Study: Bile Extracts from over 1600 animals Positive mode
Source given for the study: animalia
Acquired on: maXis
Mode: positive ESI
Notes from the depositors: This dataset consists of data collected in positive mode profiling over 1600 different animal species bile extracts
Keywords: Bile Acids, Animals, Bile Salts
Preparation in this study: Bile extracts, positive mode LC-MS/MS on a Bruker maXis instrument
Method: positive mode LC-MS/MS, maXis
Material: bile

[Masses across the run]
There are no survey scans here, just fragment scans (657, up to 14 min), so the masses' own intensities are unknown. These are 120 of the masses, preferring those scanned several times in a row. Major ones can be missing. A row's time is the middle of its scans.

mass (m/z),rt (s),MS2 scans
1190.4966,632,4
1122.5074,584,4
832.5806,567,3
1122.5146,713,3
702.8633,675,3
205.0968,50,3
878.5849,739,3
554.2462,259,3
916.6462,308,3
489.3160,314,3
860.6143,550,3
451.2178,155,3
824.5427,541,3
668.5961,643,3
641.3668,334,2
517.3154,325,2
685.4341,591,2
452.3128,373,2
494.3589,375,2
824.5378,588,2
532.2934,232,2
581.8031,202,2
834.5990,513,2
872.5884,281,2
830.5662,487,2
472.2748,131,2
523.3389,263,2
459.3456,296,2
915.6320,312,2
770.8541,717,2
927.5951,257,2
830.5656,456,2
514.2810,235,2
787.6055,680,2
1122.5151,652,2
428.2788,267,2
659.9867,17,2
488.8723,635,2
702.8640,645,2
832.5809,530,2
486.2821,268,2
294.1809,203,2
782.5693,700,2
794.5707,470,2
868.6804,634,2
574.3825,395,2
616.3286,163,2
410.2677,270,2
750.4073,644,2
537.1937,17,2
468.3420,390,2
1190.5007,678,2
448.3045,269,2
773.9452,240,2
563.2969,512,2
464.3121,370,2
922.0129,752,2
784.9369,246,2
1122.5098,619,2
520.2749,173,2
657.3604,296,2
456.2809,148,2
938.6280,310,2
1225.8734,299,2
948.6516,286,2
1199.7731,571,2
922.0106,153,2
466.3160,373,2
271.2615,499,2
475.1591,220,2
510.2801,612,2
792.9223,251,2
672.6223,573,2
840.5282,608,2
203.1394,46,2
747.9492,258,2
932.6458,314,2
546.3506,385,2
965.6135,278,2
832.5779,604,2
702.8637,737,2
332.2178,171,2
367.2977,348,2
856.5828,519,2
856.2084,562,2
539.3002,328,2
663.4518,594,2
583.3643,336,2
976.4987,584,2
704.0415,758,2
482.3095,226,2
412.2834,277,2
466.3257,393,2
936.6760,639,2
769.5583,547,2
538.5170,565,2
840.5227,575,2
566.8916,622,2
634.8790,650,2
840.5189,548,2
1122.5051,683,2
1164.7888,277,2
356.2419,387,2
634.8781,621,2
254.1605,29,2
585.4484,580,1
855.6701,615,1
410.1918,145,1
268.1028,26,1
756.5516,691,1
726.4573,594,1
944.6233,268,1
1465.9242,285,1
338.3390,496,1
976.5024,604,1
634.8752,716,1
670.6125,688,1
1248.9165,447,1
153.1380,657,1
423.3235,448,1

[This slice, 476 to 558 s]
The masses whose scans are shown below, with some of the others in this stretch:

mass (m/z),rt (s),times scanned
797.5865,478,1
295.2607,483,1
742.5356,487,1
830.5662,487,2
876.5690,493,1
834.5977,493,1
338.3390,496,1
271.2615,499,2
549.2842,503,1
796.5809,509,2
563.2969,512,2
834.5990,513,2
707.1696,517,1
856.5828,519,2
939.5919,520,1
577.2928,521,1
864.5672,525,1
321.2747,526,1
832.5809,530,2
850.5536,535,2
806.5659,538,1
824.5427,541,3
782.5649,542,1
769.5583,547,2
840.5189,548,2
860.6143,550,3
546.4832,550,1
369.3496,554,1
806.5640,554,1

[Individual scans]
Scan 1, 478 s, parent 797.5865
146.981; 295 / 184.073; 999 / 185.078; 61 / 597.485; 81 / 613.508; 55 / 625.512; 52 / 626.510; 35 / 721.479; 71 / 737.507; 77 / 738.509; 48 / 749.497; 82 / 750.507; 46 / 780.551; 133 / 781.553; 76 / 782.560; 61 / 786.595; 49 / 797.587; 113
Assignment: Tentative composition C45H83NO8P+.

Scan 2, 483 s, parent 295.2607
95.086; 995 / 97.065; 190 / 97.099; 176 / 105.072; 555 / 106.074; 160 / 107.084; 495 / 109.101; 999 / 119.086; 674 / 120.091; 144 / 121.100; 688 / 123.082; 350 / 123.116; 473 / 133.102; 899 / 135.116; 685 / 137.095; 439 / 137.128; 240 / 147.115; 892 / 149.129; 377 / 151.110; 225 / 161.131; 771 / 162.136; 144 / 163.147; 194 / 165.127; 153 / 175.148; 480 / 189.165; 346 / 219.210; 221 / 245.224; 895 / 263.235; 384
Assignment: Likely the lipid FA 18:2 methyl ester (C19H34O2, [M+H]+).
Fragment ions: 263.235: C18H31O+ (loss of CH4O) | 219.210: C16H27+ (loss of C3H8O2) | 165.127: C11H17O+ | 163.147: C12H19+ | 137.095: C9H13O+ | 135.116: C10H15+ | 133.102: C10H13+ | 123.116: C9H15+ | 123.082: C8H11O+ | 121.100: C9H13+ | 119.086: C9H11+ | 109.101: C8H13+ | 107.084: C8H11+ | 97.065: C6H9O+ | 95.086: C7H11+

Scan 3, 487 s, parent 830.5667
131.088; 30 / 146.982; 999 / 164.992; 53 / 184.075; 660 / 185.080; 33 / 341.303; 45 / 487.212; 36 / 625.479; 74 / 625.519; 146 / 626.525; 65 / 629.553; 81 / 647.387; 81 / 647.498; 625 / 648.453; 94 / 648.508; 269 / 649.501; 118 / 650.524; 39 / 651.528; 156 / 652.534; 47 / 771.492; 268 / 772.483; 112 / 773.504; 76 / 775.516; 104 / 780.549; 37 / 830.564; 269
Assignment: Likely the lipid PC 38:5 (C46H82NO8P, [M+Na]+).
Fragment ions: 830.564: precursor | 773.504: C43H75NaO8P+ (loss of C3H7N) | 772.483: C42H72NNaO8P+ (loss of C4H10) | 771.492: C43H73NaO8P+ (loss of C3H9N) | 341.303: C21H41O3+ | 164.992: C2H7NaO5P+ | 146.982: C2H5NaO4P+

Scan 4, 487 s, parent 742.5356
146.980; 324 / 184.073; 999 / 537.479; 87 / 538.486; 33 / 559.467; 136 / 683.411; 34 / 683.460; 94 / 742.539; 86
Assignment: Tentative composition C39H78NNaO8P+. Class: Glycerophospholipids.
Fragment ions: 742.539: precursor | 683.460: C36H69NaO8P+ (loss of C3H9N) | 146.980: C2H5NaO4P+

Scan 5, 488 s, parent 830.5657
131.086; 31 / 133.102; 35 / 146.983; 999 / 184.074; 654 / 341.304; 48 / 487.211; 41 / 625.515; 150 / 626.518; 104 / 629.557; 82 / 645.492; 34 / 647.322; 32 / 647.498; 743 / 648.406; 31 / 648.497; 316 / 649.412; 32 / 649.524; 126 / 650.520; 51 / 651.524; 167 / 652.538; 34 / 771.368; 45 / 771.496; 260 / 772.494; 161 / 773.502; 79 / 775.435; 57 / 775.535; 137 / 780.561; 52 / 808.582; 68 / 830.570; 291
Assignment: Likely the lipid PC 38:5 (C46H82NO8P, [M+Na]+).
Fragment ions: 830.570: precursor | 772.494: C42H72NNaO8P+ (loss of C4H10) | 771.496: C43H73NaO8P+ (loss of C3H9N) | 341.304: C21H41O3+

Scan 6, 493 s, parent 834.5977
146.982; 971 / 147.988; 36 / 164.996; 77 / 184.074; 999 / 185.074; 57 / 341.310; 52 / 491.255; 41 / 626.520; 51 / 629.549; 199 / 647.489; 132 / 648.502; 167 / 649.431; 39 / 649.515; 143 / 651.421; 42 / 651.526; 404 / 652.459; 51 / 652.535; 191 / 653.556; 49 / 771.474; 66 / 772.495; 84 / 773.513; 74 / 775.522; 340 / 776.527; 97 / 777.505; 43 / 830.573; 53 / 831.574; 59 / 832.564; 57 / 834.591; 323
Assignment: Likely formula C48H84NO8P ([M+H]+, ion C48H85NO8P+). A better scan would help confirm this.
Fragment ions: 775.522: C45H76O8P+ (loss of C3H9N) | 653.556: C43H73O4+ | 648.502: C35H71NO7P+ | 629.549: C41H73O4+ | 491.255: C27H40O6P+ | 164.996: C4H6O5P+

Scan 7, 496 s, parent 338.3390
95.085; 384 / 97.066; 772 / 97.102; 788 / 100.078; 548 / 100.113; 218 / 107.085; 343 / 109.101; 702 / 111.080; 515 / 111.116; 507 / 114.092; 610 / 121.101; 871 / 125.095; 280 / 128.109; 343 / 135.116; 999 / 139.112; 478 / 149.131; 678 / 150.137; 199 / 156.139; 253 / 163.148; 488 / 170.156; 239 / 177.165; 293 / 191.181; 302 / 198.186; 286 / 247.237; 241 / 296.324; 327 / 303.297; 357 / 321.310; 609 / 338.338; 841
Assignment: Candidate ion formulas, none certain: C22H44NO+ 0.57. If right, neutral C22H43NO, [M+H]+. Assuming C22H44NO+: assigned product ions: 198.186 C12H24NO+, 177.165 C13H21+, 163.148 C12H19+, 156.139 C9H18NO+, 139.112 C9H15O+, 135.116 C10H15+, 121.101 C9H13+, 114.092 C6H12NO+, 111.116 C8H15+, 111.080 C7H11O+, 109.101 C8H13+, 107.085 C8H11+, 100.113 C6H14N+, 97.102 C7H13+, 97.066 C6H9O+, 95.085 C7H11+.

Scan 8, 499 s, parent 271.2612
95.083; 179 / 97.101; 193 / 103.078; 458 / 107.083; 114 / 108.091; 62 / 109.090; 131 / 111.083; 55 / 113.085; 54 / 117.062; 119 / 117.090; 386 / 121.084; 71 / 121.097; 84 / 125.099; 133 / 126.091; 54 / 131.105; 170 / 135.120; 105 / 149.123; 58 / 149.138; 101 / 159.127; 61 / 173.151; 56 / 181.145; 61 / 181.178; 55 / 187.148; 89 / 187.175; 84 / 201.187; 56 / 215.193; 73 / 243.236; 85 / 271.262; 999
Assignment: Ion formula C17H35O2+; adduct and structure open.

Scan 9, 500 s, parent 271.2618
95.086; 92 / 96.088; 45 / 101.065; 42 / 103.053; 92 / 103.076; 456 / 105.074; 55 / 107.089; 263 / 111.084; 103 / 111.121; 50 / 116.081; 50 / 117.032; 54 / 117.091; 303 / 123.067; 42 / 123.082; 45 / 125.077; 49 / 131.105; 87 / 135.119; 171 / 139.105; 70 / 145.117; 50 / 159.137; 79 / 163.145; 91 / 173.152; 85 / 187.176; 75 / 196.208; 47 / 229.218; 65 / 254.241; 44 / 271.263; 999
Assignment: Likely Methyl hexadecanoate, CCCCCCCCCCCCCCCC(=O)OC or a close isomer (C17H34O2, [M+H]+).

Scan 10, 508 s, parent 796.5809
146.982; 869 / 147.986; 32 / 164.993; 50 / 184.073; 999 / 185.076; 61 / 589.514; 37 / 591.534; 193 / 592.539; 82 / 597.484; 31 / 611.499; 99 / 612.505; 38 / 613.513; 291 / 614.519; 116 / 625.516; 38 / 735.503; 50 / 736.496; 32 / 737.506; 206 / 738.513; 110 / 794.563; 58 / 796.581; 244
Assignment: Likely formula C45H82NO8P ([M+H]+, ion C45H83NO8P+). A better scan would help confirm this.
Fragment ions: 796.581: precursor | 738.513: C41H73NO8P+ (loss of C4H10) | 737.506: C42H74O8P+ (loss of C3H9N) | 591.534: C38H71O4+ | 184.073: C5H15NO4P+

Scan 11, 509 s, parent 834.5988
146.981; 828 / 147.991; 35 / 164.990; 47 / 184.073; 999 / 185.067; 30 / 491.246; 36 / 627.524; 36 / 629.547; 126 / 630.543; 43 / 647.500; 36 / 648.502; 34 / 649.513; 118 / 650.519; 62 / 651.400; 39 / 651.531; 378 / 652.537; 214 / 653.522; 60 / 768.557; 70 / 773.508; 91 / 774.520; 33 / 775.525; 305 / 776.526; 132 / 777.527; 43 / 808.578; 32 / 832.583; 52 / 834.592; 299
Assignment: Likely formula C48H84NO8P ([M+H]+, ion C48H85NO8P+). Class: Glycerophospholipids. A better scan would help confirm this.
Fragment ions: 834.592: precursor | 775.525: C45H76O8P+ (loss of C3H9N) | 768.557: C43H79NO8P+ (loss of C5H6) | 652.537: C39H75NO4P+ | 649.513: C36H74O7P+ | 630.543: C40H72NO4+ | 184.073: C5H15NO4P+

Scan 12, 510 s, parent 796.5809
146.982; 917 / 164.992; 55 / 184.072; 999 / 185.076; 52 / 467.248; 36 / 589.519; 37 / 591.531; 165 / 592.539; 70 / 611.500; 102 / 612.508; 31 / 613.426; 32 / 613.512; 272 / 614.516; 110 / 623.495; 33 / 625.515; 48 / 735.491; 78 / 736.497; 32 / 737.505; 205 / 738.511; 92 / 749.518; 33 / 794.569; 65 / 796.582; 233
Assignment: Likely formula C45H82NO8P ([M+H]+, ion C45H83NO8P+). A better scan would help confirm this.
Fragment ions: 796.582: precursor | 737.505: C42H74O8P+ (loss of C3H9N) | 592.539: C34H75NO4P+ | 184.072: C5H15NO4P+

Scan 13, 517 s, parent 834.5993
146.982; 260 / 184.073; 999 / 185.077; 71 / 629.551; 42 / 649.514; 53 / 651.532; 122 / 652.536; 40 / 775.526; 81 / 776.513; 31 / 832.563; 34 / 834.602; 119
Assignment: Likely formula C48H84NO8P ([M+H]+, ion C48H85NO8P+). Class: Glycerophospholipids. A better scan would help confirm this.
Fragment ions: 834.602: precursor | 775.526: C45H76O8P+ (loss of C3H9N) | 629.551: C41H73O4+ | 184.073: C5H15NO4P+

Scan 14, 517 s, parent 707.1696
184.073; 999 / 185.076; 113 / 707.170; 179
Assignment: Likely siloxane background ion. A better scan would help confirm this.

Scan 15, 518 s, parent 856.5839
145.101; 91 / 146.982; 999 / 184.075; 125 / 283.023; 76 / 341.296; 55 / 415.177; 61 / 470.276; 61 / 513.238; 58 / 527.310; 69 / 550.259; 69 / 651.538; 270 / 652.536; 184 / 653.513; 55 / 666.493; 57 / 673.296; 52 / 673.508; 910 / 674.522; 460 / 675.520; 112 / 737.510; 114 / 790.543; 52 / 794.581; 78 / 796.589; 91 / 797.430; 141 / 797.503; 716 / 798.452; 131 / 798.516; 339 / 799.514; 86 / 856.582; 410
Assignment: Tentatively the lipid PC 40:6 (C48H84NO8P, [M+Na]+).
Fragment ions: 856.582: precursor | 797.503: C45H75NaO8P+ (loss of C3H9N) | 794.581: C47H82NNaO5P+ (loss of CH2O3) | 513.238: C27H39NaO6P+ | 184.075: C12H10NO+ | 146.982: C2H5NaO4P+ | 145.101: C11H13+

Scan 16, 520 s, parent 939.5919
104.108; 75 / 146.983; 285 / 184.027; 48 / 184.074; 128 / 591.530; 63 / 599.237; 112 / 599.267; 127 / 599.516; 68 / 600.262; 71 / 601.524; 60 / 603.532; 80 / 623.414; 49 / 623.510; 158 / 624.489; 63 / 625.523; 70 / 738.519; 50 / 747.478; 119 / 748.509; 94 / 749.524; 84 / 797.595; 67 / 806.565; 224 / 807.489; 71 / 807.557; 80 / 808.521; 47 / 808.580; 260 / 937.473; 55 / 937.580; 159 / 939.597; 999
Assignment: Neutral losses: C5H8O4 to 807.557. Small ions: 104.108 C5H14NO+. Possible markers: 104.108 (choline).

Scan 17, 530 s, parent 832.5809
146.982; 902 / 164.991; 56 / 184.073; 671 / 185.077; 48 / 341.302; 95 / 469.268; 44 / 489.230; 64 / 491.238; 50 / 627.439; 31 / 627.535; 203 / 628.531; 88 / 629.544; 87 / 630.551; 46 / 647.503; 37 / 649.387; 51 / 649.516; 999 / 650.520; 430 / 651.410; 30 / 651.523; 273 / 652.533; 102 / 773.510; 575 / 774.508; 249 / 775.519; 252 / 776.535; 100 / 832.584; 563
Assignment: Tentative composition C46H84NNaO8P+. Class: Glycerophospholipids.
Fragment ions: 832.584: precursor | 775.519: C43H77NaO8P+ (loss of C3H7N) | 774.508: C42H74NNaO8P+ (loss of C4H10) | 773.510: C43H75NaO8P+ (loss of C3H9N) | 649.387: C34H59NaO8P+ | 341.302: C21H41O3+ | 164.991: C2H7NaO5P+ | 146.982: C2H5NaO4P+

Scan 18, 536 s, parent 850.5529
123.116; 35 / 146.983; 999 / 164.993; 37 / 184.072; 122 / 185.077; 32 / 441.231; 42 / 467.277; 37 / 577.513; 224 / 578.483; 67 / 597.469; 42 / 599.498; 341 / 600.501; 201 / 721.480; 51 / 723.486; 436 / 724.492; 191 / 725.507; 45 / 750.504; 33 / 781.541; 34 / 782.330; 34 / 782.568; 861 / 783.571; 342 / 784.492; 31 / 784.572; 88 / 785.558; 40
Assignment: Tentative composition C45H82NNaO10P+. Another ion of the same compound would help confirm this.
Fragment ions: 146.983: C2H5NaO4P+

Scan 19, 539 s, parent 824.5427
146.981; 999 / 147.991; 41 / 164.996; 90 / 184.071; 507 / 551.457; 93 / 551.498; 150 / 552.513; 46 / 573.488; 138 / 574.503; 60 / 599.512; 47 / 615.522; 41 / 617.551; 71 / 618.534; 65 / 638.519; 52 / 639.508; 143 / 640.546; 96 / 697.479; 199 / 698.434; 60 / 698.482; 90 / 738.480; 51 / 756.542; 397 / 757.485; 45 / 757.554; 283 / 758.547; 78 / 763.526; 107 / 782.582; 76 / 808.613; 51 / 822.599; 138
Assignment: Tentative composition C45H79NO10P+.
Fragment ions: 763.526: C44H76O8P+ (loss of CH3NO2) | 757.485: C44H70O8P+ | 738.480: C44H69NO6P+ | 698.434: C37H65NO9P+ | 697.479: C39H70O8P+ | 617.551: C40H73O4+ | 573.488: C37H65O4+ | 552.513: C38H66NO+ | 164.996: C4H6O5P+

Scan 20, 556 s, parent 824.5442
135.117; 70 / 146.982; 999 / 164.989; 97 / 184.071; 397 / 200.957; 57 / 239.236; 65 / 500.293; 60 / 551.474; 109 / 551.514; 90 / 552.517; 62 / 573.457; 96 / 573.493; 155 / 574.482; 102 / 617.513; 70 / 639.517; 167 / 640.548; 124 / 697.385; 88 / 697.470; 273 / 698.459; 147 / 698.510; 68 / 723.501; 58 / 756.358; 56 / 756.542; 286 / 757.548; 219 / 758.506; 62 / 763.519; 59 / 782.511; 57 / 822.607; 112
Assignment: Tentative composition C45H79NO10P+.

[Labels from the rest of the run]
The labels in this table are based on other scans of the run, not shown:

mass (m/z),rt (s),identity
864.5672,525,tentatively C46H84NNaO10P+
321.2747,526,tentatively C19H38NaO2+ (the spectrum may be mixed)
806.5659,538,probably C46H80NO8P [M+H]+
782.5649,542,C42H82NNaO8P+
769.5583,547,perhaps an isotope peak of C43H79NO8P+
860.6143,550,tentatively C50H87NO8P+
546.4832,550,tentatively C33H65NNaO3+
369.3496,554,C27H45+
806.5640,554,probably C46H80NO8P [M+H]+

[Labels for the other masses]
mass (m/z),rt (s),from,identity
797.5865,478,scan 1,perhaps an isotope peak of C45H83NO8P+
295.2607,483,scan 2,"likely FA 18:2 methyl ester, C19H34O2 [M+H]+"
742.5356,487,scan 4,tentatively C39H78NNaO8P+
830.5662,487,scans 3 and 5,"likely PC 38:5, C46H82NO8P [M+Na]+"
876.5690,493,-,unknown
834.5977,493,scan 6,probably C48H84NO8P [M+H]+
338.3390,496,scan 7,unknown
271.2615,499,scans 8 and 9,"likely Methyl hexadecanoate or an isomer, C17H34O2 [M+H]+"
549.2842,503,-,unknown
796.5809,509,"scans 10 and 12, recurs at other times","probably C45H82NO8P [M+H]+ (perhaps background, or a peak's tail)"
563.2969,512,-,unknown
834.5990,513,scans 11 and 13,probably C48H84NO8P [M+H]+
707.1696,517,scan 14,probably a siloxane background ion
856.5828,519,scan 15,"tentatively PC 40:6, C48H84NO8P [M+Na]+"
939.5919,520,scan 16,unknown
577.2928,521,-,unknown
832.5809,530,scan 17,tentatively C46H84NNaO8P+
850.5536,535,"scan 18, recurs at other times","tentatively C45H82NNaO10P+ (perhaps background, or a peak's tail)"
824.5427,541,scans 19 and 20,tentatively C45H79NO10P+
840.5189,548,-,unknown